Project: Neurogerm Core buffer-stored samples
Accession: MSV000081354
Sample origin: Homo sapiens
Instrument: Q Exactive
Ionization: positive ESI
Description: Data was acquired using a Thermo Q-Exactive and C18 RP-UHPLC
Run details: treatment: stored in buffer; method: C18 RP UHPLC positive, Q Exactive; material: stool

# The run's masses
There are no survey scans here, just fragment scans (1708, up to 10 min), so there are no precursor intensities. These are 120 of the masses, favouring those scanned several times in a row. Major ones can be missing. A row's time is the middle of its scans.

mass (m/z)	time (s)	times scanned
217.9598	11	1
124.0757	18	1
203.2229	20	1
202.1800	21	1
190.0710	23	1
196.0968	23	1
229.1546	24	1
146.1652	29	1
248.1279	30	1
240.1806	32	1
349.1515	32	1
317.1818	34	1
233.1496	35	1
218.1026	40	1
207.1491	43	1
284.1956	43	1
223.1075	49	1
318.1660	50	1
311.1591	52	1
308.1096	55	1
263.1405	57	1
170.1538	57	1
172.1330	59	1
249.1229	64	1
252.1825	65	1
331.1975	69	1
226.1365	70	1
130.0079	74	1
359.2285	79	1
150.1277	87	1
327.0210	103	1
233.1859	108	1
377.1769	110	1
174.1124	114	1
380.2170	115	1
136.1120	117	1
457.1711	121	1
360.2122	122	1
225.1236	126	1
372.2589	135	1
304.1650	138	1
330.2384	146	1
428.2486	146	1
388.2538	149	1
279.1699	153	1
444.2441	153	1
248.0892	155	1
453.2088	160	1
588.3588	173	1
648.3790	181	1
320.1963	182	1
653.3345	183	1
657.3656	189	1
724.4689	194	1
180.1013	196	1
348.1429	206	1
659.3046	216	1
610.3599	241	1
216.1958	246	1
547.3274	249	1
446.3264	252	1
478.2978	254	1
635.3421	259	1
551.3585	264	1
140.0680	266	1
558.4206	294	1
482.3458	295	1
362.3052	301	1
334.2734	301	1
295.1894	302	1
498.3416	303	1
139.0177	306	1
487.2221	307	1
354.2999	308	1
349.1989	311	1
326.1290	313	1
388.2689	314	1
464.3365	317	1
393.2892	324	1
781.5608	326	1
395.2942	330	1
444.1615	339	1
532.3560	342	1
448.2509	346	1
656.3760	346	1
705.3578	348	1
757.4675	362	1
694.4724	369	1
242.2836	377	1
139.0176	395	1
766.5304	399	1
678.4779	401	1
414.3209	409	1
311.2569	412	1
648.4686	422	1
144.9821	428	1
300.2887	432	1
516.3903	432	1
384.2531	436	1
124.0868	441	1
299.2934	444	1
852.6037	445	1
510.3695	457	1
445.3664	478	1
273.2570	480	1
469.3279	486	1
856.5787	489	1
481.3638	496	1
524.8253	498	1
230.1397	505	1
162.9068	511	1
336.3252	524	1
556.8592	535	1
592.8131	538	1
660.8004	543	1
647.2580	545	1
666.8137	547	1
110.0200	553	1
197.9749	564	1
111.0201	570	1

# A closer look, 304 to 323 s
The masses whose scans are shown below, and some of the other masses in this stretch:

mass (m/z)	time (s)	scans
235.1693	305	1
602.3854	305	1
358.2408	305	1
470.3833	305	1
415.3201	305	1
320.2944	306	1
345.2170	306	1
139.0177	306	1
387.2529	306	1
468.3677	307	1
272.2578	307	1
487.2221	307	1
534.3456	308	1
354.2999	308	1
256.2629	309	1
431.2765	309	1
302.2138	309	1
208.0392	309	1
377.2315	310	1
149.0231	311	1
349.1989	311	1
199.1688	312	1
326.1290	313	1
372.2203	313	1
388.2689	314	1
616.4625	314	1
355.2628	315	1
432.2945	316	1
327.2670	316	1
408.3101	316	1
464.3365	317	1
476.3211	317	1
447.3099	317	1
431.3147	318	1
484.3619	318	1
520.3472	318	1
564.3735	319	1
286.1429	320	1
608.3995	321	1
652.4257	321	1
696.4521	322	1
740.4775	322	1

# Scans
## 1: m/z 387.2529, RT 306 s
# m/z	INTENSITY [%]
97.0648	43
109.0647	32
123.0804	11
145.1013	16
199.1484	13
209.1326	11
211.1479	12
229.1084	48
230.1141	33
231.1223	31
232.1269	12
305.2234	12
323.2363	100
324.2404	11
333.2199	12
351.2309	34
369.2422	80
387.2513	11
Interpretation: Ion C24H35O4+, likely [M+H]+ of C24H34O4; structure open. Estimated probability 0.91.
Annotated peaks: 97.0648 = C6H9O+ | 109.0647 = C7H9O+ | 123.0804 = C8H11O+ | 145.1013 = C11H13+ | 199.1484 = C15H19+ (loss of C9H16O4) | 209.1326 = C16H17+ (loss of C8H18O4) | 211.1479 = C16H19+ (loss of C8H16O4) | 323.2363 = C23H31O+ (loss of CH2O2 + H2O) | 333.2199 = C24H29O+ (loss of 3 H2O) | 351.2309 = C24H31O2+ (loss of 2 H2O) | 369.2422 = C24H33O3+ (loss of H2O) | 387.2513 = C24H35O4+ (precursor)
Candidates for C24H34O4 [M+H]+, with the chance of each: 3,12-Dioxochol-4-en-24-oic Acid, CC(CCC(=O)O)C1CCC2C3CCC4=CC(=O)CCC4(C)C3CC(=O)C12C 39% | not listed 61%

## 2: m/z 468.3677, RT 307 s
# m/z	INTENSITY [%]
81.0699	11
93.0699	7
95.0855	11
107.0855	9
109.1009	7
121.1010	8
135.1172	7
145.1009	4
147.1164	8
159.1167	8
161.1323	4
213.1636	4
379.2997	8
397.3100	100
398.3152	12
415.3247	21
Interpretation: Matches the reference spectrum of trihydroxycholestanoic acid. Formula C27H46O5, ion [M+NH4]+, structure CC(CCCC(C)C1CCC2C3C(O)CC4CC(O)CCC4(C)C3CC(O)C12C)C(=O)O.
Annotated peaks: 81.0699 = C6H9+ | 93.0699 = C7H9+ | 95.0855 = C7H11+ | 107.0855 = C8H11+ | 109.1009 = C8H13+ | 121.1010 = C9H13+ | 135.1172 = C10H15+ | 145.1009 = C11H13+ | 147.1164 = C11H15+ | 159.1167 = C12H15+ | 161.1323 = C12H17+ | 213.1636 = C16H21+ | 379.2997 = C27H39O+ | 397.3100 = C27H41O2+

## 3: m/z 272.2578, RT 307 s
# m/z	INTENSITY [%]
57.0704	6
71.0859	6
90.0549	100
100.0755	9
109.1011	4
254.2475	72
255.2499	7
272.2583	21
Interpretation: Ion C16H34NO2+, likely [M+H]+ of C16H33NO2; structure open. Estimated probability 0.75. Class: Carboxylic acids and derivatives.
Annotated peaks: 57.0704 = C4H9+ | 71.0859 = C5H11+ | 90.0549 = C3H8NO2+ (loss of C13H26) | 100.0755 = C5H10NO+ (loss of C11H24O) | 109.1011 = C8H13+ | 254.2475 = C16H32NO+ (loss of H2O) | 272.2583 = C16H34NO2+ (precursor)

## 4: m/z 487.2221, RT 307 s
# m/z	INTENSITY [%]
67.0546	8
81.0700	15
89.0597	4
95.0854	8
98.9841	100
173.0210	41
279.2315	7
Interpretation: Low-mass fragments fit 95.0854 C7H11+, 81.0700 C6H9+, 67.0546 C5H7+.

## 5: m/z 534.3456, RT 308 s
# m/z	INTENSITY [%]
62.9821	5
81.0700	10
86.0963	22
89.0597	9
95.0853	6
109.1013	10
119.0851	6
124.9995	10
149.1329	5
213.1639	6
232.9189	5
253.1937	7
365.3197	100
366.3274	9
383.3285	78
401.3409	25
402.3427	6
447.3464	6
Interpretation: Composition C27H52NO7S+; not identified further.

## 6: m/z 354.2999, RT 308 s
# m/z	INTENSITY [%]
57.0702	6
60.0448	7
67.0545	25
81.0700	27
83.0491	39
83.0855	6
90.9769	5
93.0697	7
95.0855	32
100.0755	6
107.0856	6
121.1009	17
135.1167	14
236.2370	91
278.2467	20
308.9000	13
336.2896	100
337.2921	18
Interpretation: Ion C21H40NO3+, likely [M+H]+ of C21H39NO3; structure open. Estimated probability 0.87.
Annotated peaks: 57.0702 = C4H9+ | 60.0448 = C2H6NO+ | 67.0545 = C5H7+ | 81.0700 = C6H9+ | 83.0491 = C5H7O+ | 83.0855 = C6H11+ | 93.0697 = C7H9+ | 95.0855 = C7H11+ | 100.0755 = C5H10NO+ | 107.0856 = C8H11+ | 121.1009 = C9H13+ | 135.1167 = C10H15+ | 236.2370 = C16H30N+ (loss of C5H10O3) | 278.2467 = C18H32NO+ (loss of C3H8O2) | 336.2896 = C21H38NO2+ (loss of H2O)

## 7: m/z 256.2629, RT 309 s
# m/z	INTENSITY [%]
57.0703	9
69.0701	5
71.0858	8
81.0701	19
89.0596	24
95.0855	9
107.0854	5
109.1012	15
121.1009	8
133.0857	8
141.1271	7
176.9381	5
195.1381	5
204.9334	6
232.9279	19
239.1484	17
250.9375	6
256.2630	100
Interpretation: Ion formula probably C16H34NO+.

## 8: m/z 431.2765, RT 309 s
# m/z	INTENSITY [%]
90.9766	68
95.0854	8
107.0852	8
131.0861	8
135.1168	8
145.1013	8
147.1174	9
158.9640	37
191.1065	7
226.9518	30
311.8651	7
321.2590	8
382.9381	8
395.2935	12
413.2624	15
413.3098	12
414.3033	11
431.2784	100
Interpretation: Low-mass fragments fit 147.1174 C11H15+, 145.1013 C11H13+, 135.1168 C10H15+, 131.0861 C10H11+, 107.0852 C8H11+, 95.0854 C7H11+.

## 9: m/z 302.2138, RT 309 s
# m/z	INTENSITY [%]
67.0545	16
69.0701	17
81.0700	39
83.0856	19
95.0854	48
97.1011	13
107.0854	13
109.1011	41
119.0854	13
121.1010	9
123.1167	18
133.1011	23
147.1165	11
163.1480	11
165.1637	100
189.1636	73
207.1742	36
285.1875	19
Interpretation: Ion formula probably C16H32NO2S+. Estimated probability 0.81.
Annotated peaks: 67.0545 = C5H7+ | 69.0701 = C5H9+ | 81.0700 = C6H9+ | 83.0856 = C6H11+ | 95.0854 = C7H11+ | 97.1011 = C7H13+ | 107.0854 = C8H11+ | 109.1011 = C8H13+ (loss of C8H19NO2S) | 119.0854 = C9H11+ | 121.1010 = C9H13+ | 123.1167 = C9H15+ (loss of C7H17NO2S) | 133.1011 = C10H13+ | 147.1165 = C11H15+ | 163.1480 = C12H19+ | 165.1637 = C12H21+ (loss of C4H11NO2S) | 189.1636 = C14H21+ | 207.1742 = C14H23O+ | 285.1875 = C16H29O2S+ (loss of NH3)

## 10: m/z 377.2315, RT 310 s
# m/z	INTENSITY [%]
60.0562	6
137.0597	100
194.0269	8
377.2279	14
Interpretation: Ion formula probably C22H33O5+. Estimated probability 0.85.
Annotated peaks: 137.0597 = C8H9O2+ | 377.2279 = C22H33O5+ (precursor)

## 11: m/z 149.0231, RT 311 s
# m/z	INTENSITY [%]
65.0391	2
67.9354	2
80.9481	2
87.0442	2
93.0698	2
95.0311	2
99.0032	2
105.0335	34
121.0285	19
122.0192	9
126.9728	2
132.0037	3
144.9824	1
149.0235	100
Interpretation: Composition C8H5O3+; not identified further. Estimated probability 0.99.
Annotated peaks: 65.0391 = C5H5+ (loss of C3O3) | 105.0335 = C7H5O+ (loss of CO2) | 121.0285 = C7H5O2+ (loss of CO) | 149.0235 = C8H5O3+ (precursor)

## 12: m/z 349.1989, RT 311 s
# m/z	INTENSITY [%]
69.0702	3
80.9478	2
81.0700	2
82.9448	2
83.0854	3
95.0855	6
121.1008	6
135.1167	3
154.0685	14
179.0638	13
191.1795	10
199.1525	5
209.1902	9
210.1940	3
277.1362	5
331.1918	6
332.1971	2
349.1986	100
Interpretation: Low-mass fragments fit 135.1167 C10H15+, 121.1008 C9H13+, 95.0855 C7H11+, 83.0854 C6H11+, 81.0700 C6H9+, 69.0702 C5H9+. Ranked ion formulas (unconfirmed): C16H33N2O2S2+ 0.19.

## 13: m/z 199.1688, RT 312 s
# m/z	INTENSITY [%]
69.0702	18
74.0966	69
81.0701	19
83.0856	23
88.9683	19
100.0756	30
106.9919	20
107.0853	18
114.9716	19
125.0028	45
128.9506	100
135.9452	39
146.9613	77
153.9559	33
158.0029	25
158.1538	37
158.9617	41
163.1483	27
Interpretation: Ion C12H23O2+, likely [M+H]+ of C12H22O2; structure open. Some main peaks are unassigned, so the spectrum may be mixed.

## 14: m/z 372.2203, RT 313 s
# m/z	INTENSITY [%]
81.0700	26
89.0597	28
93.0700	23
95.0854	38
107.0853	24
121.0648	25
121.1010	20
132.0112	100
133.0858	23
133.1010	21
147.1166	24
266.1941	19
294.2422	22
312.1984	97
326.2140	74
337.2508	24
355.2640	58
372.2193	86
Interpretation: Ion C19H34NO4S+, likely [M+H]+ of C19H33NO4S; structure open. Estimated probability 0.86.
Annotated peaks: 81.0700 = C6H9+ | 93.0700 = C7H9+ | 95.0854 = C7H11+ | 107.0853 = C8H11+ | 121.0648 = C8H9O+ | 121.1010 = C9H13+ | 132.0112 = C4H6NO2S+ | 133.1010 = C10H13+ | 147.1166 = C11H15+ | 266.1941 = C16H28NS+ (loss of C3H6O4) | 294.2422 = C18H32NO2+ (loss of CH2O2S) | 312.1984 = C17H30NO2S+ (loss of C2H4O2) | 326.2140 = C18H32NO2S+ (loss of CH2O2) | 372.2193 = C19H34NO4S+ (precursor)

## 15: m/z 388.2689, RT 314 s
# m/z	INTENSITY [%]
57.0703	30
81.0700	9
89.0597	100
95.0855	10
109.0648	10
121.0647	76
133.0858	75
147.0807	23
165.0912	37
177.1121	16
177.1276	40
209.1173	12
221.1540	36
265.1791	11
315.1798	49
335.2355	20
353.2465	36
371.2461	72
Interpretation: Ion C20H38NO6+, likely [M+NH4]+ of C20H34O6; structure open. Estimated probability 0.97.
Annotated peaks: 57.0703 = C4H9+ | 81.0700 = C6H9+ | 89.0597 = C4H9O2+ | 95.0855 = C7H11+ | 109.0648 = C7H9O+ | 121.0647 = C8H9O+ | 133.0858 = C6H13O3+ | 147.0807 = C10H11O+ | 165.0912 = C10H13O2+ | 177.1121 = C8H17O4+ | 177.1276 = C12H17O+ | 209.1173 = C12H17O3+ | 315.1798 = C16H27O6+ (loss of C4H11N)
Candidates for C20H34O6 [M+NH4]+, with the chance of each: CC(C)(C)c1ccc(OCCOCCOCCOCCOCCO)cc1 (in silico) 16% | not listed 84%

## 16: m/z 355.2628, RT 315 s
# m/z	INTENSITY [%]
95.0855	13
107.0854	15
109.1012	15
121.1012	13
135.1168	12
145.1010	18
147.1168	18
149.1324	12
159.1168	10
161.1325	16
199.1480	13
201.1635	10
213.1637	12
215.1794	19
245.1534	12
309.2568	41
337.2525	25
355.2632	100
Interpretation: Composition C24H35O2+; not identified further. Estimated probability 1.00. Class: Steroids and steroid derivatives.
Annotated peaks: 95.0855 = C7H11+ | 107.0854 = C8H11+ | 109.1012 = C8H13+ | 121.1012 = C9H13+ | 135.1168 = C10H15+ | 145.1010 = C11H13+ | 147.1168 = C11H15+ | 149.1324 = C11H17+ | 159.1168 = C12H15+ (loss of C12H20O2) | 161.1325 = C12H17+ (loss of C12H18O2) | 199.1480 = C15H19+ (loss of C9H16O2) | 201.1635 = C15H21+ (loss of C9H14O2) | 213.1637 = C16H21+ (loss of C8H14O2) | 215.1794 = C16H23+ (loss of C8H12O2) | 245.1534 = C16H21O2+ (loss of C8H14) | 309.2568 = C23H33+ (loss of CH2O2) | 337.2525 = C24H33O+ (loss of H2O) | 355.2632 = C24H35O2+ (precursor)

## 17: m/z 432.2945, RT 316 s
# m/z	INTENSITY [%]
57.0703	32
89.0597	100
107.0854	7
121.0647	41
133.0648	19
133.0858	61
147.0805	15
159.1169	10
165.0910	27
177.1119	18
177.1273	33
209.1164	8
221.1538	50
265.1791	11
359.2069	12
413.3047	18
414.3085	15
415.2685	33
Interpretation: Ion C22H42NO7+, likely [M+NH4]+ of C22H38O7; structure open. Estimated probability 0.98.
Annotated peaks: 57.0703 = C4H9+ | 89.0597 = C4H9O2+ | 107.0854 = C8H11+ | 121.0647 = C8H9O+ | 133.0648 = C9H9O+ | 133.0858 = C6H13O3+ | 147.0805 = C10H11O+ | 159.1169 = C12H15+ | 165.0910 = C10H13O2+ | 177.1119 = C8H17O4+ | 177.1273 = C12H17O+ | 209.1164 = C12H17O3+ | 221.1538 = C14H21O2+ | 359.2069 = C18H31O7+ (loss of C4H11N) | 415.2685 = C22H39O7+ (loss of NH3)
Candidates for C22H38O7 [M+NH4]+, with the chance of each: CC(C)(C)c1ccc(OCCOCCOCCOCCOCCOCCO)cc1 (in silico) 20% | not listed 80%

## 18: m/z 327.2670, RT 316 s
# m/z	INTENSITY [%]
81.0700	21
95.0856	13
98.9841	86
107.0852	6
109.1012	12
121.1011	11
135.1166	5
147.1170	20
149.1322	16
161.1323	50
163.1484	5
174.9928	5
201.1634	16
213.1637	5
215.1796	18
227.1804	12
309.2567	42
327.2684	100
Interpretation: Composition C23H35O+; not identified further. Estimated probability 0.91.
Annotated peaks: 81.0700 = C6H9+ | 95.0856 = C7H11+ | 107.0852 = C8H11+ | 109.1012 = C8H13+ | 121.1011 = C9H13+ | 135.1166 = C10H15+ (loss of C13H20O) | 147.1170 = C11H15+ (loss of C12H20O) | 149.1322 = C11H17+ (loss of C12H18O) | 161.1323 = C12H17+ (loss of C11H18O) | 163.1484 = C12H19+ (loss of C11H16O) | 201.1634 = C15H21+ (loss of C8H14O) | 213.1637 = C16H21+ (loss of C7H14O) | 215.1796 = C16H23+ (loss of C7H12O) | 227.1804 = C17H23+ (loss of C6H12O) | 309.2567 = C23H33+ (loss of H2O) | 327.2684 = C23H35O+ (precursor)
Candidates, with the chance of each: C=C1C=CCC23CCC4C(CCC5CC(O)CCC54C)C2CCC13 as [M+H]+ 23% | C#CC(C)C1CCC2C3CC=C4CC(O)CCC4(C)C3CCC12C as [M+H]+ 10% | C=C=CC(O)C1CCC2C3CCC4CC(O)CCC4(C)C3CCC12C as [M+H-H2O]+ 5% | not listed 62%

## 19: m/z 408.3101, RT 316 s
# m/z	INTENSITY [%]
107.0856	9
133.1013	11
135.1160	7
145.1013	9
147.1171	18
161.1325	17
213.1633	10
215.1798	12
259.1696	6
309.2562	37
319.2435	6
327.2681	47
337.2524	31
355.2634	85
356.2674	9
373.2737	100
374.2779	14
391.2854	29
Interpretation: Tentatively 12-Ketolithocholic acid, CC(CCC(=O)O)C1CCC2C3CCC4CC(O)CCC4(C)C3CC(=O)C12C (C24H38O4, [M+NH4]+). Estimated probability 0.56. Class: Steroids and steroid derivatives.
Annotated peaks: 107.0856 = C8H11+ | 133.1013 = C10H13+ | 135.1160 = C10H15+ | 145.1013 = C11H13+ | 147.1171 = C11H15+ | 161.1325 = C12H17+ | 213.1633 = C16H21+ | 215.1798 = C16H23+ (loss of C8H19NO4) | 309.2562 = C23H33+ | 319.2435 = C24H31+ | 327.2681 = C23H35O+ | 337.2524 = C24H33O+ | 355.2634 = C24H35O2+ (loss of 2 H2O + NH3) | 373.2737 = C24H37O3+ (loss of H2O + NH3) | 391.2854 = C24H39O4+ (loss of NH3)
Candidates for C24H38O4 [M+NH4]+, with the chance of each: 12-Ketolithocholic acid, CC(CCC(=O)O)C1CCC2C3CCC4CC(O)CCC4(C)C3CC(=O)C12C 56% | 7beta-Hydroxy-12-oxo-5beta-cholan-24-oic Acid, CC(CCC(=O)O)C1CCC2C3C(O)CC4CCCCC4(C)C3CC(=O)C12C 7% | 3a,7k-chenodeoxy-cholic-acid, CC(CCC(=O)O)C1CCC2C3C(=O)CC4CC(O)CCC4(C)C3CCC12C 6% | not listed 31%

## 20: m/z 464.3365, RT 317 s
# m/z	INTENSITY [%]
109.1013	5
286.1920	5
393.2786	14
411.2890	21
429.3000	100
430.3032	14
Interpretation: Ion C27H46NO5+, likely [M+NH4]+ of C27H42O5; structure open. Estimated probability 0.74.
Annotated peaks: 109.1013 = C8H13+ | 393.2786 = C27H37O2+ | 411.2890 = C27H39O3+ (loss of 2 H2O + NH3) | 429.3000 = C27H41O4+ (loss of H2O + NH3)

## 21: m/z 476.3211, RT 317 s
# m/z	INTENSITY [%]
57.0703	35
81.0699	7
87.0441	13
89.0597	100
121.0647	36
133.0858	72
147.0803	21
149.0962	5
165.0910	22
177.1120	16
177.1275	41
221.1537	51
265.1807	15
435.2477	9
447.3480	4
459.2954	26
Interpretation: Ion C24H46NO8+, likely [M+NH4]+ of C24H42O8; structure open. Estimated probability 0.98.
Annotated peaks: 57.0703 = C4H9+ | 81.0699 = C6H9+ | 87.0441 = C4H7O2+ | 89.0597 = C4H9O2+ | 121.0647 = C8H9O+ | 133.0858 = C6H13O3+ | 147.0803 = C10H11O+ | 149.0962 = C10H13O+ | 165.0910 = C10H13O2+ | 177.1120 = C8H17O4+ | 177.1275 = C12H17O+ | 221.1537 = C14H21O2+ | 459.2954 = C24H43O8+ (loss of NH3)
Candidates for C24H42O8 [M+NH4]+, with the chance of each: CC(C)(C)c1ccc(OCCOCCOCCOCCOCCOCCOCCO)cc1 (in silico) 12% | CCC(C)c1ccc(OCCOCCOCCOCCOCCOCCOCCO)cc1 (in silico) 3% | not listed 85%

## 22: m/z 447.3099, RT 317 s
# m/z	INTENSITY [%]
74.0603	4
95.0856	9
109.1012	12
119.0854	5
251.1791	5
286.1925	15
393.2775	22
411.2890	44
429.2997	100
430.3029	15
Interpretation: Comes out with scan 20, and the two masses fit one molecule, C27H42O5, as [M+NH4]+ there and [M+H]+ here. So this ion is probably C27H43O5+.
Annotated peaks: 95.0856 = C7H11+ | 109.1012 = C8H13+ | 119.0854 = C9H11+ | 286.1925 = C19H26O2+• | 393.2775 = C27H37O2+ (loss of 3 H2O) | 411.2890 = C27H39O3+ (loss of 2 H2O) | 429.2997 = C27H41O4+ (loss of H2O)

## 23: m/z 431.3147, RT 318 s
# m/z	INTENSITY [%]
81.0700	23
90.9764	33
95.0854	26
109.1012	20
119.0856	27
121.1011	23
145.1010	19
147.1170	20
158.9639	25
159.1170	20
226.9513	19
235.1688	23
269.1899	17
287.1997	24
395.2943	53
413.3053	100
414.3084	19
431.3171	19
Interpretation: Composition C27H43O4+; not identified further. Estimated probability 1.00. Class: Steroids and steroid derivatives.
Annotated peaks: 81.0700 = C6H9+ | 95.0854 = C7H11+ | 109.1012 = C8H13+ | 119.0856 = C9H11+ | 121.1011 = C9H13+ | 145.1010 = C11H13+ | 147.1170 = C11H15+ | 159.1170 = C12H15+ | 235.1688 = C15H23O2+ (loss of C12H20O2) | 269.1899 = C19H25O+ (loss of C8H18O3) | 287.1997 = C19H27O2+ (loss of C8H16O2) | 395.2943 = C27H39O2+ (loss of 2 H2O) | 413.3053 = C27H41O3+ (loss of H2O) | 431.3171 = C27H43O4+ (precursor)

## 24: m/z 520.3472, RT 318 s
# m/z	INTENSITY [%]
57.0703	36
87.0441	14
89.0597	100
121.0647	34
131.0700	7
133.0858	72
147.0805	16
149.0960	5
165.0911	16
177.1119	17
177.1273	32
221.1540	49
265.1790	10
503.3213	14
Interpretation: Ion C26H50NO9+, likely [M+NH4]+ of C26H46O9; structure open. Estimated probability 0.99.
Annotated peaks: 57.0703 = C4H9+ | 87.0441 = C4H7O2+ | 89.0597 = C4H9O2+ | 121.0647 = C8H9O+ | 131.0700 = C6H11O3+ | 133.0858 = C6H13O3+ | 147.0805 = C10H11O+ | 149.0960 = C10H13O+ | 165.0911 = C10H13O2+ | 177.1119 = C8H17O4+ | 177.1273 = C12H17O+ | 221.1540 = C14H21O2+ | 265.1790 = C16H25O3+ | 503.3213 = C26H47O9+ (loss of NH3)

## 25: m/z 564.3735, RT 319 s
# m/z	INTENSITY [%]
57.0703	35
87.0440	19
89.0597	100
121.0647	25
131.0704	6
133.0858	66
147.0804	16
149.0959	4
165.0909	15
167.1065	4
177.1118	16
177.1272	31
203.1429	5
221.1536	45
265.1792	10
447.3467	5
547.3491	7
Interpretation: Ion C28H54NO10+, likely [M+NH4]+ of C28H50O10; structure open. Estimated probability 0.98. Class: Benzene and substituted derivatives.
Annotated peaks: 57.0703 = C4H9+ | 87.0440 = C4H7O2+ | 89.0597 = C4H9O2+ | 121.0647 = C8H9O+ | 131.0704 = C6H11O3+ | 133.0858 = C6H13O3+ | 147.0804 = C10H11O+ | 149.0959 = C10H13O+ | 165.0909 = C10H13O2+ | 167.1065 = C10H15O2+ | 177.1118 = C8H17O4+ | 177.1272 = C12H17O+ | 203.1429 = C14H19O+ | 221.1536 = C14H21O2+ | 265.1792 = C16H25O3+ | 547.3491 = C28H51O10+ (loss of NH3)
Candidates for C28H50O10 [M+NH4]+, with the chance of each: CC(C)(C)c1ccc(OCCOCCOCCOCCOCCOCCOCCOCCOCCO)cc1 (in silico) 14% | not listed 86%

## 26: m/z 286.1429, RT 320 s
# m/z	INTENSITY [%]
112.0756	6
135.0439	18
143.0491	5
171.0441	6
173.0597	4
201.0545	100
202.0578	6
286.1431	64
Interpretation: Level 2: Piperine | C17H19NO3 | [M+H]+ | O=C(C=CC=Cc1ccc2c(c1)OCO2)N1CCCCC1. Compound class: Alkaloids and derivatives.
Annotated peaks: 112.0756 = C6H10NO+ (*C(=O)N1CCCCC1) | 135.0439 = C8H7O2+ (loss of C9H13NO) | 143.0491 = C10H7O+ (loss of C7H13NO2) | 171.0441 = C11H7O2+ (loss of C6H13NO) | 173.0597 = C11H9O2+ (*C=CC=Cc1ccc2c(c1)OCO2) | 201.0545 = C12H9O3+ (*C(=O)C=CC=Cc1ccc2c(c1)OCO2) | 286.1431 = C17H20NO3+ (precursor)

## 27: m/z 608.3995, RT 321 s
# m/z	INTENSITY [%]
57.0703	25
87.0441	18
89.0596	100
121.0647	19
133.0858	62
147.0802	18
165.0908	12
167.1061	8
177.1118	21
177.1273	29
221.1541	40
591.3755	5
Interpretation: Tentatively CCCCc1ccc(OCCOCCOCCOCCOCCOCCOCCOCCOCCOCCO)cc1 or a related isomer (C30H54O11, [M+NH4]+). Estimated probability 0.52. Class: Benzene and substituted derivatives.
Annotated peaks: 57.0703 = C4H9+ | 87.0441 = C4H7O2+ | 89.0596 = C4H9O2+ | 121.0647 = C8H9O+ | 133.0858 = C6H13O3+ | 147.0802 = C10H11O+ | 165.0908 = C10H13O2+ | 167.1061 = C10H15O2+ | 177.1118 = C8H17O4+ | 177.1273 = C12H17O+ | 221.1541 = C14H21O2+ | 591.3755 = C30H55O11+ (loss of NH3)
Candidates for C30H54O11 [M+NH4]+, with the chance of each: CCCCc1ccc(OCCOCCOCCOCCOCCOCCOCCOCCOCCOCCO)cc1 24% | CC(C)(C)c1ccc(OCCOCCOCCOCCOCCOCCOCCOCCOCCOCCO)cc1 (in silico) 9% | not listed 67%

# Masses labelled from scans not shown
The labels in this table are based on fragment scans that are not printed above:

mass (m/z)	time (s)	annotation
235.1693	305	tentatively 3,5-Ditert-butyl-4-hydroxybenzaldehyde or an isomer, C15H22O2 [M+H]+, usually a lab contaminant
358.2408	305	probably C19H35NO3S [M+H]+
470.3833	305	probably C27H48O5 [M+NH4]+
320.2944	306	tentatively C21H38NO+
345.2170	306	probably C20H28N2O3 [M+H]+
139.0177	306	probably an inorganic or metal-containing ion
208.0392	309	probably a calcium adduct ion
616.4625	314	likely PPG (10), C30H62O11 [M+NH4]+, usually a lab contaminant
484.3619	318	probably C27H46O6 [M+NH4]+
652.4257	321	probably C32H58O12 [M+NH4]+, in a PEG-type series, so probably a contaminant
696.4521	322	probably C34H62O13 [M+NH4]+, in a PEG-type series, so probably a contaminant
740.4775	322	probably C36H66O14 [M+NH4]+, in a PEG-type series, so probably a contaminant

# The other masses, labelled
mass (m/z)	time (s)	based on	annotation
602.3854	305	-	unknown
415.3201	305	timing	probably [M+H-2H2O]+ of the molecule that gives 468.3677 (putatively trihydroxycholestanoic acid)
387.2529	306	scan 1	probably C24H34O4 [M+H]+
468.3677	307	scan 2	putatively trihydroxycholestanoic acid, C27H46O5 [M+NH4]+
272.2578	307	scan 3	probably C16H33NO2 [M+H]+
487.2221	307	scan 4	unknown
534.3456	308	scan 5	probably C27H52NO7S+
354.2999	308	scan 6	probably C21H39NO3 [M+H]+
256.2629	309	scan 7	tentatively C16H34NO+
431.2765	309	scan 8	unknown
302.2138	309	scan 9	tentatively C16H32NO2S+
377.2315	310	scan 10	tentatively C22H33O5+
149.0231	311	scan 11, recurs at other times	C8H5O3+ (perhaps background, or a peak's tail)
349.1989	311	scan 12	unknown
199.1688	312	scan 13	probably C12H22O2 [M+H]+ (the spectrum may be mixed)
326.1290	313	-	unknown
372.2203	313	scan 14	probably C19H33NO4S [M+H]+
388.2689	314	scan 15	probably C20H34O6 [M+NH4]+, in a PEG-type series, so probably a contaminant
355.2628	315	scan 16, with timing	probably [M+H-2H2O]+ of the molecule that gives 408.3101 (tentatively 12-Ketolithocholic acid)
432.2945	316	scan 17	probably C22H38O7 [M+NH4]+, in a PEG-type series, so probably a contaminant
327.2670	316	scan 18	C23H35O+
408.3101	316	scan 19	tentatively 12-Ketolithocholic acid, C24H38O4 [M+NH4]+
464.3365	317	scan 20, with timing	probably [M+NH4]+ of the molecule that gives 447.3099 (C27H42O5)
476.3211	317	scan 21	probably C24H42O8 [M+NH4]+, in a PEG-type series, so probably a contaminant
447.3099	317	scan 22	probably C27H42O5 [M+H]+
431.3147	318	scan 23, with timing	probably [M+H-2H2O]+ of the molecule that gives 484.3619 (C27H46O6)
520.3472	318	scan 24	probably C26H46O9 [M+NH4]+, in a PEG-type series, so probably a contaminant
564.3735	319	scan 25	probably C28H50O10 [M+NH4]+, in a PEG-type series, so probably a contaminant
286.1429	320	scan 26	putatively Piperine, C17H19NO3 [M+H]+
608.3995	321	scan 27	tentatively CCCCc1ccc(OCCOCCOCCOCCOCCOCCOCCOCCOCCOCCO)cc1 or an isomer, C30H54O11 [M+NH4]+, usually a lab contaminant

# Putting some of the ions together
- At 307 s, 2 masses probably come from one molecule, putatively trihydroxycholestanoic acid (C27H46O5): 468.3677 [M+NH4]+ and 415.3201 [M+H-2H2O]+.
- At 316 s, 2 masses probably come from one molecule, tentatively 12-Ketolithocholic acid (C24H38O4): 408.3101 [M+NH4]+ and 355.2628 [M+H-2H2O]+.
- At 317 s, 2 masses probably come from one molecule, C27H42O5: 447.3099 [M+H]+ and 464.3365 [M+NH4]+.
- At 318 s, 2 masses probably come from one molecule, C27H46O6: 484.3619 [M+NH4]+ and 431.3147 [M+H-2H2O]+.